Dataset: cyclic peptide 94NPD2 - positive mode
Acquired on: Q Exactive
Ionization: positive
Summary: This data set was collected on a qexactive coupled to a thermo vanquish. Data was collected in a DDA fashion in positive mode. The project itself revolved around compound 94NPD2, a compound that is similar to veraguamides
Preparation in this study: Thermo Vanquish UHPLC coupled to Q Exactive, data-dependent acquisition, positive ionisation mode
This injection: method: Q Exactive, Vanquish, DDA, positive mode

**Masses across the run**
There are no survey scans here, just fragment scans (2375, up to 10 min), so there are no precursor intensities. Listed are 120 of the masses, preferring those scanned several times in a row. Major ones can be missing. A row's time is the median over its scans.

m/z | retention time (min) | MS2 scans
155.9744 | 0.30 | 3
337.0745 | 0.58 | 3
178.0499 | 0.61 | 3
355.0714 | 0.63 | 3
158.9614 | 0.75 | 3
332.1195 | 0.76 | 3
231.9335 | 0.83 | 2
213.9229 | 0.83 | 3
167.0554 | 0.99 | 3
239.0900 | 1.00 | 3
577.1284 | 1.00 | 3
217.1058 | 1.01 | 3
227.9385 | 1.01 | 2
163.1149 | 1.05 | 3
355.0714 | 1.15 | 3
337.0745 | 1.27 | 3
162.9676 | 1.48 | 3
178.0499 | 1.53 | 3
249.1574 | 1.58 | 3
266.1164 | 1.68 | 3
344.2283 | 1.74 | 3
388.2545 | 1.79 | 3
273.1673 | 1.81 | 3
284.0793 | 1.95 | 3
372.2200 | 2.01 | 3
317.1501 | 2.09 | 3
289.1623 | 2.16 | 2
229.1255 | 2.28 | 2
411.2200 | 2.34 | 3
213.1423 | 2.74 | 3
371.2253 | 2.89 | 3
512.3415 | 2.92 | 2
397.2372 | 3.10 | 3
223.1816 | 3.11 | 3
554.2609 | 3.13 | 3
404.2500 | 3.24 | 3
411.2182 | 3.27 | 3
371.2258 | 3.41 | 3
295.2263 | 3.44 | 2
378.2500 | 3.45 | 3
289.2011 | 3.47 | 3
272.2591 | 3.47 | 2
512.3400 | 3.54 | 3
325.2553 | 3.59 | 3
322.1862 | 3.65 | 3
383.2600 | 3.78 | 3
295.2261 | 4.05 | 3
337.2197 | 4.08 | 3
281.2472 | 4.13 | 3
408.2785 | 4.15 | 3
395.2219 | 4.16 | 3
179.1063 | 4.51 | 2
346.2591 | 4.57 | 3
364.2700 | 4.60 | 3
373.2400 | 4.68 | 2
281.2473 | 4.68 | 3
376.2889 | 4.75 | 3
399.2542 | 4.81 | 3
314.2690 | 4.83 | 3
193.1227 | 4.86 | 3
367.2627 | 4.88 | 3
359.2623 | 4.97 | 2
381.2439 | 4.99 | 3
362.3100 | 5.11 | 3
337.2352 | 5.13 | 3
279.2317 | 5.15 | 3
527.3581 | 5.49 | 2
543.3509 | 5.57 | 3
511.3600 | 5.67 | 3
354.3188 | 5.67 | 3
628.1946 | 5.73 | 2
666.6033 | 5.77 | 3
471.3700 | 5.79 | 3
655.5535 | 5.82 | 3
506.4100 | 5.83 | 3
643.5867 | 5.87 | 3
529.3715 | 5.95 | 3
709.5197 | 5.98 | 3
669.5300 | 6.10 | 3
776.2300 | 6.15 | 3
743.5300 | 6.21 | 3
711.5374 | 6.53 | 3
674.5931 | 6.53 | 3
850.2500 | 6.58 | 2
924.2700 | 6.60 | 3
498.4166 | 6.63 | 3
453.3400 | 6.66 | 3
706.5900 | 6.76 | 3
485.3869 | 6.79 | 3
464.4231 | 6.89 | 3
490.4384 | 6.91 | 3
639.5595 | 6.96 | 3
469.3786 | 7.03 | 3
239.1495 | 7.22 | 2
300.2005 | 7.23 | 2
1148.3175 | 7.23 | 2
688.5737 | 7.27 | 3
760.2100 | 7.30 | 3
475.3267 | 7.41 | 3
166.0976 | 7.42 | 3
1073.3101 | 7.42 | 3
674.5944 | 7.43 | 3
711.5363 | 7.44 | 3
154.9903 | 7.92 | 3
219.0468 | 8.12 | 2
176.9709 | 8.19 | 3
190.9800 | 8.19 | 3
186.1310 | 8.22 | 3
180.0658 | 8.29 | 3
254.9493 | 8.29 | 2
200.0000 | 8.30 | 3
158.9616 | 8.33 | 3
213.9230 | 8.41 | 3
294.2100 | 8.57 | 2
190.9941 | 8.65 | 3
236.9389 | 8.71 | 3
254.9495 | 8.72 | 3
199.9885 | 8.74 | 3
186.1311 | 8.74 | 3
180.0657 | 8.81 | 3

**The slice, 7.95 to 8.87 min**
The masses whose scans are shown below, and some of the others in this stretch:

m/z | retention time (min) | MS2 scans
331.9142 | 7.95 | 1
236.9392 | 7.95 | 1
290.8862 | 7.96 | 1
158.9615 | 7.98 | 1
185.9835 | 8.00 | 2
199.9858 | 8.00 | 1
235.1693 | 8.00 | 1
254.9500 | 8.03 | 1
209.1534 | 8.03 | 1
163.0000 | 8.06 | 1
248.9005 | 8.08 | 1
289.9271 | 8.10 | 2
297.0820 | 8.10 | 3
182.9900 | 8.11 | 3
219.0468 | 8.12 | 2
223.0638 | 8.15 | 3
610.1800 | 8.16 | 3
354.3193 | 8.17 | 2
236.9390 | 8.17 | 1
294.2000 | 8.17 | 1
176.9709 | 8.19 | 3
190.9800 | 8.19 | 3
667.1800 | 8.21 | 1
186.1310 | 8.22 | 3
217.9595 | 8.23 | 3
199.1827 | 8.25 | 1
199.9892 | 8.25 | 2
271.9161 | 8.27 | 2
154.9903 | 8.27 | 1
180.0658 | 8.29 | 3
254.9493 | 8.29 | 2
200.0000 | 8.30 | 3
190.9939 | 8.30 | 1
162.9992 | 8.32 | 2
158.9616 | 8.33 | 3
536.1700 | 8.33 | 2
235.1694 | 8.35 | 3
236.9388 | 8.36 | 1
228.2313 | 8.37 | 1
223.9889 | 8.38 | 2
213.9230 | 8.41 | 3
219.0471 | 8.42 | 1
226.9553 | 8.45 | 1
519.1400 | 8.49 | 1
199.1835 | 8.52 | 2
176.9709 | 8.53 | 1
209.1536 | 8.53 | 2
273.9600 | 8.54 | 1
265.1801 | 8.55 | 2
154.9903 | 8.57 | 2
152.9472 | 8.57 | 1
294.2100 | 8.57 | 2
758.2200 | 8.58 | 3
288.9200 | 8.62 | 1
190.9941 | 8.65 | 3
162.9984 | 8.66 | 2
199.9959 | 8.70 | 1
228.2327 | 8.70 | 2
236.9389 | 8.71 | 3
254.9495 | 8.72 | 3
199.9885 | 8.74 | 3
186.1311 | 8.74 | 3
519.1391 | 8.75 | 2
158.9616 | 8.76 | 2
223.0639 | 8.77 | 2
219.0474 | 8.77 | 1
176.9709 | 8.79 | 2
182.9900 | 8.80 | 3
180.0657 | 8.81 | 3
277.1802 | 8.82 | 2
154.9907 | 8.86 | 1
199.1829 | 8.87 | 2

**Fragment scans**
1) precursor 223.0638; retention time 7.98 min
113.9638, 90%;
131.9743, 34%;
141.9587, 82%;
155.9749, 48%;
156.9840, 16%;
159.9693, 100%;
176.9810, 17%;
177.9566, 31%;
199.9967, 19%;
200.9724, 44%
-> Reads as inorganic or metal-containing ion.

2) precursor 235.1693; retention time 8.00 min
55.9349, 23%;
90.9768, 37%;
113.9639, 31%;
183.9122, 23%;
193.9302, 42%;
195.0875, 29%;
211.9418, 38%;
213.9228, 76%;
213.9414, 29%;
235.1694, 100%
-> Ion formula probably C15H23O2+. Some main peaks are unassigned, so the spectrum may be mixed.

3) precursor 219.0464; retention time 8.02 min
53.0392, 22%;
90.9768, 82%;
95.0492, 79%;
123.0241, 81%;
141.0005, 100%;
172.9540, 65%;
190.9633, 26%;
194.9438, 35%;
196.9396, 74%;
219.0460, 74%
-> Losses from the precursor: C6H6 to 141.0005. Low-mass fragments fit 53.0392 C4H5+. No confident formula. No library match.

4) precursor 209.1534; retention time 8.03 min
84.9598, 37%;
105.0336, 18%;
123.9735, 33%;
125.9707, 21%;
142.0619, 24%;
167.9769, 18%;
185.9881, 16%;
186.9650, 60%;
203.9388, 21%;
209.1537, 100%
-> Likely formula C13H20O2 ([M+H]+, ion C13H21O2+). Some main peaks are unassigned, so the spectrum may be mixed.

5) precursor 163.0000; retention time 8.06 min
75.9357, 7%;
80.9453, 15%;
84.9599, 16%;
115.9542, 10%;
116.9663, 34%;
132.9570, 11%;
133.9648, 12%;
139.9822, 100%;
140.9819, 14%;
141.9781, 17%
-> Reads as inorganic or metal-containing ion.

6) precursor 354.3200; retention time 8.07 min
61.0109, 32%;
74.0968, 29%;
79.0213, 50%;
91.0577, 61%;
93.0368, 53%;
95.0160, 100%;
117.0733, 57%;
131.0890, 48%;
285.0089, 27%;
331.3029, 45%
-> Low-mass fragments fit 74.0968 C4H12N+. No confident formula. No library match.

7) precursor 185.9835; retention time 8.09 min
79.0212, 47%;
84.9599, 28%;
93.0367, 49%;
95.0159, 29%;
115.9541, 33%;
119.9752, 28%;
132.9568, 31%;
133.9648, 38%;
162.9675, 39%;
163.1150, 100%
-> Reads as inorganic or metal-containing ion.

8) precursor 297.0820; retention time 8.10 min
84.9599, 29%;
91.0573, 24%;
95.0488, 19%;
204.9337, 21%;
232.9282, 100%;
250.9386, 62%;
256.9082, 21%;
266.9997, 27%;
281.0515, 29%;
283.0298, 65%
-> Likely iron adduct ion: FeC10H25O4S+.

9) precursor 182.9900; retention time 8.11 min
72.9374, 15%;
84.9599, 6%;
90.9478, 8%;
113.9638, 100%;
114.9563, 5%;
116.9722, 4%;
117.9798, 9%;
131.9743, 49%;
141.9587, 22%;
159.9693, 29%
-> Reads as inorganic or metal-containing ion.

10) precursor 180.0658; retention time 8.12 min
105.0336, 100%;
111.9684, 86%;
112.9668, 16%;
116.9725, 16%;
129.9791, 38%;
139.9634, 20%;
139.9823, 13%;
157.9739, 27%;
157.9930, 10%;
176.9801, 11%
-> Ion formula C9H10NO3+; adduct and structure open. Some main peaks are unassigned, so the spectrum may be mixed.

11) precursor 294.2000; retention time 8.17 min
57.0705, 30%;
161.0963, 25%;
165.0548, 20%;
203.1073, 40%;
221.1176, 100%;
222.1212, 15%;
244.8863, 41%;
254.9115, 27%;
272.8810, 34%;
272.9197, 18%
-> Low-mass fragments fit 57.0705 C4H9+. No confident formula. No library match.

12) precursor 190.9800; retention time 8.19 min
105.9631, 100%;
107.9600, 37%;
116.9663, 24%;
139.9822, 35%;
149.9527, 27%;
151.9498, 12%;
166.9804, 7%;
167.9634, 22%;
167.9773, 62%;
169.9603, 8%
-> Reads as inorganic or metal-containing ion.

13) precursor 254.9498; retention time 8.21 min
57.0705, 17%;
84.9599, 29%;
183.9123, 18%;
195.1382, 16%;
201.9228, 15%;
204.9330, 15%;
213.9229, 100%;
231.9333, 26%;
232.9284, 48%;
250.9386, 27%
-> Reads as inorganic or metal-containing ion.

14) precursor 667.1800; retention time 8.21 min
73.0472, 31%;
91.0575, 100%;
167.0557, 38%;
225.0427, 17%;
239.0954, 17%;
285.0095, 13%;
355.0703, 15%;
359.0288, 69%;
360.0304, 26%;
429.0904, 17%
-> Reads as siloxane background ion.

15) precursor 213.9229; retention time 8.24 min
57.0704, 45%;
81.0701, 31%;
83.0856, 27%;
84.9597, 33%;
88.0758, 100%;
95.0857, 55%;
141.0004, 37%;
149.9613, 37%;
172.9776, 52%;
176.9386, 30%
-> Reads as inorganic or metal-containing ion. A better scan would help confirm this.

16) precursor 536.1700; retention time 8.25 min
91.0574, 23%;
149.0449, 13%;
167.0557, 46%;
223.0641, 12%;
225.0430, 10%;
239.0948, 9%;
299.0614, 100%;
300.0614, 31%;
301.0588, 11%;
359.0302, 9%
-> Reads as siloxane background ion.

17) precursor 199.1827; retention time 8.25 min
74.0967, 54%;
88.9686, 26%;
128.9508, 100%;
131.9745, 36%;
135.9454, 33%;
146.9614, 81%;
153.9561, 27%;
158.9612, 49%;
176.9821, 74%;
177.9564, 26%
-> Low-mass fragments fit 74.0967 C4H12N+. No confident formula. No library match.

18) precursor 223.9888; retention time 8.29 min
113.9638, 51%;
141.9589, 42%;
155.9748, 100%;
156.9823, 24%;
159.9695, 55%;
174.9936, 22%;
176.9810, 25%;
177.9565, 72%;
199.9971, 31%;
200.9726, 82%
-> Reads as inorganic or metal-containing ion.

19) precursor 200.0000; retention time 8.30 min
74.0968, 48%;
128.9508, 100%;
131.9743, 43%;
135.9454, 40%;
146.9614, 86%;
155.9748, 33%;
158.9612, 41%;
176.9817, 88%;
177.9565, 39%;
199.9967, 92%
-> Reads as inorganic or metal-containing ion.

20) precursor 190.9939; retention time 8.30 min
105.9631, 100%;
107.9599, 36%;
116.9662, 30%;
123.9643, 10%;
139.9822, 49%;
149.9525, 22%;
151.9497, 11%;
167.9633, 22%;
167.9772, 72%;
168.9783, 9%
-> Reads as inorganic or metal-containing ion.

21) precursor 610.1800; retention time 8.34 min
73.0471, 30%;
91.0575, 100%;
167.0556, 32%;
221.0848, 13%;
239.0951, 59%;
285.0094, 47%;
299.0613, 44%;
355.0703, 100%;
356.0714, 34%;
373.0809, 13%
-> Reads as siloxane background ion.

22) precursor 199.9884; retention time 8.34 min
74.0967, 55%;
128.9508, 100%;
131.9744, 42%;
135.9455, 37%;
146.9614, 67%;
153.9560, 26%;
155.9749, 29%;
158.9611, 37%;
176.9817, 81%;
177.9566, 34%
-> Reads as inorganic or metal-containing ion.

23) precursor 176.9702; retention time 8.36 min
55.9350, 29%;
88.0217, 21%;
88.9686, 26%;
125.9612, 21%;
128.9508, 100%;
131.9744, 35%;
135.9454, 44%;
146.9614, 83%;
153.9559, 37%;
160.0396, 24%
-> Reads as inorganic or metal-containing ion.

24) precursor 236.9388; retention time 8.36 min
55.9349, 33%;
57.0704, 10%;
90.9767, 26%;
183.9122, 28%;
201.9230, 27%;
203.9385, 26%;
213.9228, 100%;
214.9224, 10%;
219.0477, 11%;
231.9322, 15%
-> Reads as inorganic or metal-containing ion.

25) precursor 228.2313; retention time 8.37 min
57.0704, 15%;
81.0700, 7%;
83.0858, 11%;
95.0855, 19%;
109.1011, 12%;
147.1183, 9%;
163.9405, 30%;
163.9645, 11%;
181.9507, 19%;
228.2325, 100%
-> Ion formula probably C14H30NO+. The call may need more than this one scan.
Peak assignments:
m/z 57.0704 C4H9+
m/z 81.0700 C6H9+
m/z 83.0858 C6H11+
m/z 95.0855 C7H11+
m/z 109.1011 C8H13+
m/z 228.2325 C14H30NO+ (precursor)

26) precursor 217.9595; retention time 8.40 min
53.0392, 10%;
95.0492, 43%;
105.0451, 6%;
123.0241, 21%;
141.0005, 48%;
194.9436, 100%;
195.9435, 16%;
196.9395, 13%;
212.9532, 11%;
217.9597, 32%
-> Reads as inorganic or metal-containing ion. A better scan would help confirm this.

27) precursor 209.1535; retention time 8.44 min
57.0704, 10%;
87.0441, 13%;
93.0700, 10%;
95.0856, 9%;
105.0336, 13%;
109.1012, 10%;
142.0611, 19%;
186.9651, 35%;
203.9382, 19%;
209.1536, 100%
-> Likely formula C13H20O2 ([M+H]+, ion C13H21O2+).

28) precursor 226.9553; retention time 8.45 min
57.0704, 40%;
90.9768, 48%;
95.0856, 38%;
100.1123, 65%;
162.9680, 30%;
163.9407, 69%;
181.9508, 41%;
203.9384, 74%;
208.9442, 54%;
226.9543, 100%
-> Losses from the precursor: H2O to 208.9442. No confident formula. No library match.

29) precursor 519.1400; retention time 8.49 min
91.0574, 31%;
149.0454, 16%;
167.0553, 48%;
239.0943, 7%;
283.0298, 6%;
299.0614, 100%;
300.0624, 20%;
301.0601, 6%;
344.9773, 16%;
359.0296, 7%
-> Reads as siloxane background ion.

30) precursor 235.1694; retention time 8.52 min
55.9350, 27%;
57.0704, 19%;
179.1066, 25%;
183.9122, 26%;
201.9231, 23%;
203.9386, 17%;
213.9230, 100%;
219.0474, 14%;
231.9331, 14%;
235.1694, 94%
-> Ion formula probably C15H23O2+. May be an in-source fragment. Some main peaks are unassigned, so the spectrum may be mixed.

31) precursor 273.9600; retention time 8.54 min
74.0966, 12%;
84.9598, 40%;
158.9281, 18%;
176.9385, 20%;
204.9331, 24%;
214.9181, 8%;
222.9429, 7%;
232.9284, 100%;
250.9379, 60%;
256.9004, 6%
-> Reads as inorganic or metal-containing ion.

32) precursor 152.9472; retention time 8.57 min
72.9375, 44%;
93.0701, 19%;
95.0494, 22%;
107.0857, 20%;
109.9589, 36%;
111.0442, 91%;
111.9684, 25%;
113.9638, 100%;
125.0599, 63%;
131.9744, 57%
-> No confident formula. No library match.

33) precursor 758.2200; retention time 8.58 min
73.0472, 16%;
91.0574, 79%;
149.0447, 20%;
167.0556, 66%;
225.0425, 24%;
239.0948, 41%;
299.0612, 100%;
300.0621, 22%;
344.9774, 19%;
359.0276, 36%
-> Reads as siloxane background ion.

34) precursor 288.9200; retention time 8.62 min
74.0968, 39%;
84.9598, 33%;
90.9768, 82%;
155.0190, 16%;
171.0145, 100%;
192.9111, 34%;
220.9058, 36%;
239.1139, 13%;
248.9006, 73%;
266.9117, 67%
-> Reads as inorganic or metal-containing ion.

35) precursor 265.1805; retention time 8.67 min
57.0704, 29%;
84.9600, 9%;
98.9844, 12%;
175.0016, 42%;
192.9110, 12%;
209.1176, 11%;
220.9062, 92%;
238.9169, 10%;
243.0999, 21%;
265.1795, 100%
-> Ion formula probably C16H25O3+. Some main peaks are unassigned, so the spectrum may be mixed.

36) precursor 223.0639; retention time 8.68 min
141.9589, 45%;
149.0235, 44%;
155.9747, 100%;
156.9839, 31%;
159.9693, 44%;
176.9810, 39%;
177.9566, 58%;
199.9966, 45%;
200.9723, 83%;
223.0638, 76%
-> No confident formula. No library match.

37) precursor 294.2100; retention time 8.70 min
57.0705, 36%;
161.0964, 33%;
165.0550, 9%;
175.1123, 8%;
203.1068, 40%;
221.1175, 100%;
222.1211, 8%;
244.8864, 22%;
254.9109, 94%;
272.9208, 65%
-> Low-mass fragments fit 57.0705 C4H9+. No confident formula. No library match.

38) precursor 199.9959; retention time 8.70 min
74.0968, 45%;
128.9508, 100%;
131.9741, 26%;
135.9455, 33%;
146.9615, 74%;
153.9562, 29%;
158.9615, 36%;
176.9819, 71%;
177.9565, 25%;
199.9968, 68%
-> Reads as inorganic or metal-containing ion.

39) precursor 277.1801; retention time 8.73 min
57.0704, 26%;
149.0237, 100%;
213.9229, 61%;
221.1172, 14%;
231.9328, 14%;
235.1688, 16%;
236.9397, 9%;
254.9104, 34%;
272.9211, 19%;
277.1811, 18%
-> Likely formula C17H24O3 ([M+H]+, ion C17H25O3+).
Peak assignments:
m/z 57.0704 C4H9+
m/z 149.0237 C8H5O3+
m/z 221.1172 C13H17O3+
m/z 235.1688 C15H23O2+
m/z 277.1811 C17H25O3+ (precursor)

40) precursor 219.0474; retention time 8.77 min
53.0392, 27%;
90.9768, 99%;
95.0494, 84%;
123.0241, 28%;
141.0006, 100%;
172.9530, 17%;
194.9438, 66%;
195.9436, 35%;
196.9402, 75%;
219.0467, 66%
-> [M+H]+ of C12H10O2S; best candidate, uncertain: Diphenylsulfone, O=S(=O)(c1ccccc1)c1ccccc1.

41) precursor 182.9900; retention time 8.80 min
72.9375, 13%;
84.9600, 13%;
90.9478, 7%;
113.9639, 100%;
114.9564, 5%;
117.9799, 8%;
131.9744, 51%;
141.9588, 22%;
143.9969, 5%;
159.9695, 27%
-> Reads as inorganic or metal-containing ion.

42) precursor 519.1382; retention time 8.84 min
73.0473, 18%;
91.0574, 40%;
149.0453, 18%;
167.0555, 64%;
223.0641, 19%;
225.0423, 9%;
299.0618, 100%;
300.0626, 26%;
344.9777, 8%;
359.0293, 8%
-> Reads as siloxane background ion.

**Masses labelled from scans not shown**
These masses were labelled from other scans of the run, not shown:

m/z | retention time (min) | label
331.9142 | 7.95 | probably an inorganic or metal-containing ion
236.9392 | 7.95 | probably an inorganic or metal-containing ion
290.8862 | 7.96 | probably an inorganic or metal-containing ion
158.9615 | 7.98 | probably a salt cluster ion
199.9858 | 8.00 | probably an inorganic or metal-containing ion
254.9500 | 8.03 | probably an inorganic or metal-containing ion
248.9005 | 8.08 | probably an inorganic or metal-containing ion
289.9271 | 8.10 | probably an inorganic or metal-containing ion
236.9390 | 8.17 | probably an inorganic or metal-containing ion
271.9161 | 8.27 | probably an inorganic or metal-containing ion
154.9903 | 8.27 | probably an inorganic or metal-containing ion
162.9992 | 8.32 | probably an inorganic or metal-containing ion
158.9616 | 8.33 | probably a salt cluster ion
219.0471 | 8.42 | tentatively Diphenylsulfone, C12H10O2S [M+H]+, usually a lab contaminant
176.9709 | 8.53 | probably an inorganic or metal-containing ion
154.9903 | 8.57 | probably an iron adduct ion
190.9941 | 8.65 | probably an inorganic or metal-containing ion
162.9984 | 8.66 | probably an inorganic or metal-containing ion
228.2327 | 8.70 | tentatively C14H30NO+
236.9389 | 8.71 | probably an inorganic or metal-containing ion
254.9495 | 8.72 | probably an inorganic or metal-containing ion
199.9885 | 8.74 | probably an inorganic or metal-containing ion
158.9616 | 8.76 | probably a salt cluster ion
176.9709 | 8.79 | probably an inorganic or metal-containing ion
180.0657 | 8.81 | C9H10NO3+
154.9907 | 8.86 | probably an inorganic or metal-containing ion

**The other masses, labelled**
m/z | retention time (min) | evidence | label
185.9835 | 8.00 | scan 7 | probably an inorganic or metal-containing ion
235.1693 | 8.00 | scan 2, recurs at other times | tentatively C15H23O2+ (the spectrum may be mixed) (perhaps background, or a peak's tail)
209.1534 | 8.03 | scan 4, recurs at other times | probably C13H20O2 [M+H]+ (the spectrum may be mixed) (perhaps background, or a peak's tail)
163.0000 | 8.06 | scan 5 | probably an inorganic or metal-containing ion
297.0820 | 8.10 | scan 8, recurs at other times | probably an iron adduct ion (perhaps background, or a peak's tail)
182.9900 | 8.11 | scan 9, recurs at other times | probably an inorganic or metal-containing ion (perhaps background, or a peak's tail)
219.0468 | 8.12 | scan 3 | unknown
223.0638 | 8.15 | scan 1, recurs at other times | probably an inorganic or metal-containing ion (perhaps background, or a peak's tail)
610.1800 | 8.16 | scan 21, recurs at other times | probably a siloxane background ion (perhaps background, or a peak's tail)
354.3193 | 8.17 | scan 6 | unknown
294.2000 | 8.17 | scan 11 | unknown
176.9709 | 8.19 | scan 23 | probably an inorganic or metal-containing ion
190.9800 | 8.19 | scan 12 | probably an inorganic or metal-containing ion
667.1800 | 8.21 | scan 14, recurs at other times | probably a siloxane background ion (perhaps background, or a peak's tail)
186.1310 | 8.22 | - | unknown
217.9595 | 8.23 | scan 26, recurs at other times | probably an inorganic or metal-containing ion (perhaps background, or a peak's tail)
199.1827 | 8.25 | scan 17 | unknown
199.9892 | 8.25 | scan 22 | probably an inorganic or metal-containing ion
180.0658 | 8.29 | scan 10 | probably C9H10NO3+ (the spectrum may be mixed)
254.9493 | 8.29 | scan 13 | probably an inorganic or metal-containing ion
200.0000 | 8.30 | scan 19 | probably an inorganic or metal-containing ion
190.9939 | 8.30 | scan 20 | probably an inorganic or metal-containing ion
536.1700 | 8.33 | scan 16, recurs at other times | probably a siloxane background ion (perhaps background, or a peak's tail)
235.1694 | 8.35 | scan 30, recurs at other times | tentatively C15H23O2+ (the spectrum may be mixed) (perhaps background, or a peak's tail)
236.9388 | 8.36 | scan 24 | probably an inorganic or metal-containing ion
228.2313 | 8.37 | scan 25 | tentatively C14H30NO+
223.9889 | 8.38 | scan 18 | probably an inorganic or metal-containing ion
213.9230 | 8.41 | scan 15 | probably an inorganic or metal-containing ion
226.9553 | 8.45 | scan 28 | unknown
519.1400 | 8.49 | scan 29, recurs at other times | probably a siloxane background ion (perhaps background, or a peak's tail)
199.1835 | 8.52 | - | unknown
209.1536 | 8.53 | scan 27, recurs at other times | probably C13H20O2 [M+H]+ (perhaps background, or a peak's tail)
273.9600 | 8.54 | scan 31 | probably an inorganic or metal-containing ion
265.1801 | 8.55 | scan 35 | tentatively C16H25O3+ (the spectrum may be mixed)
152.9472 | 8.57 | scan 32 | unknown
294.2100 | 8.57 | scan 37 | unknown
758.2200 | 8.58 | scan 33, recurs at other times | probably a siloxane background ion (perhaps background, or a peak's tail)
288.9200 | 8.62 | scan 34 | probably an inorganic or metal-containing ion
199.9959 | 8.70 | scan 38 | probably an inorganic or metal-containing ion
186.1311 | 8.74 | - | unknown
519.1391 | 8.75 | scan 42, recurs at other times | probably a siloxane background ion (perhaps background, or a peak's tail)
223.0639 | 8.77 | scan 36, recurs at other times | unknown (perhaps background, or a peak's tail)
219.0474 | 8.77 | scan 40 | tentatively Diphenylsulfone, C12H10O2S [M+H]+, usually a lab contaminant
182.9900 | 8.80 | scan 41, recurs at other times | probably an inorganic or metal-containing ion (perhaps background, or a peak's tail)
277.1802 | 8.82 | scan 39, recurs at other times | probably C17H24O3 [M+H]+ (perhaps background, or a peak's tail)
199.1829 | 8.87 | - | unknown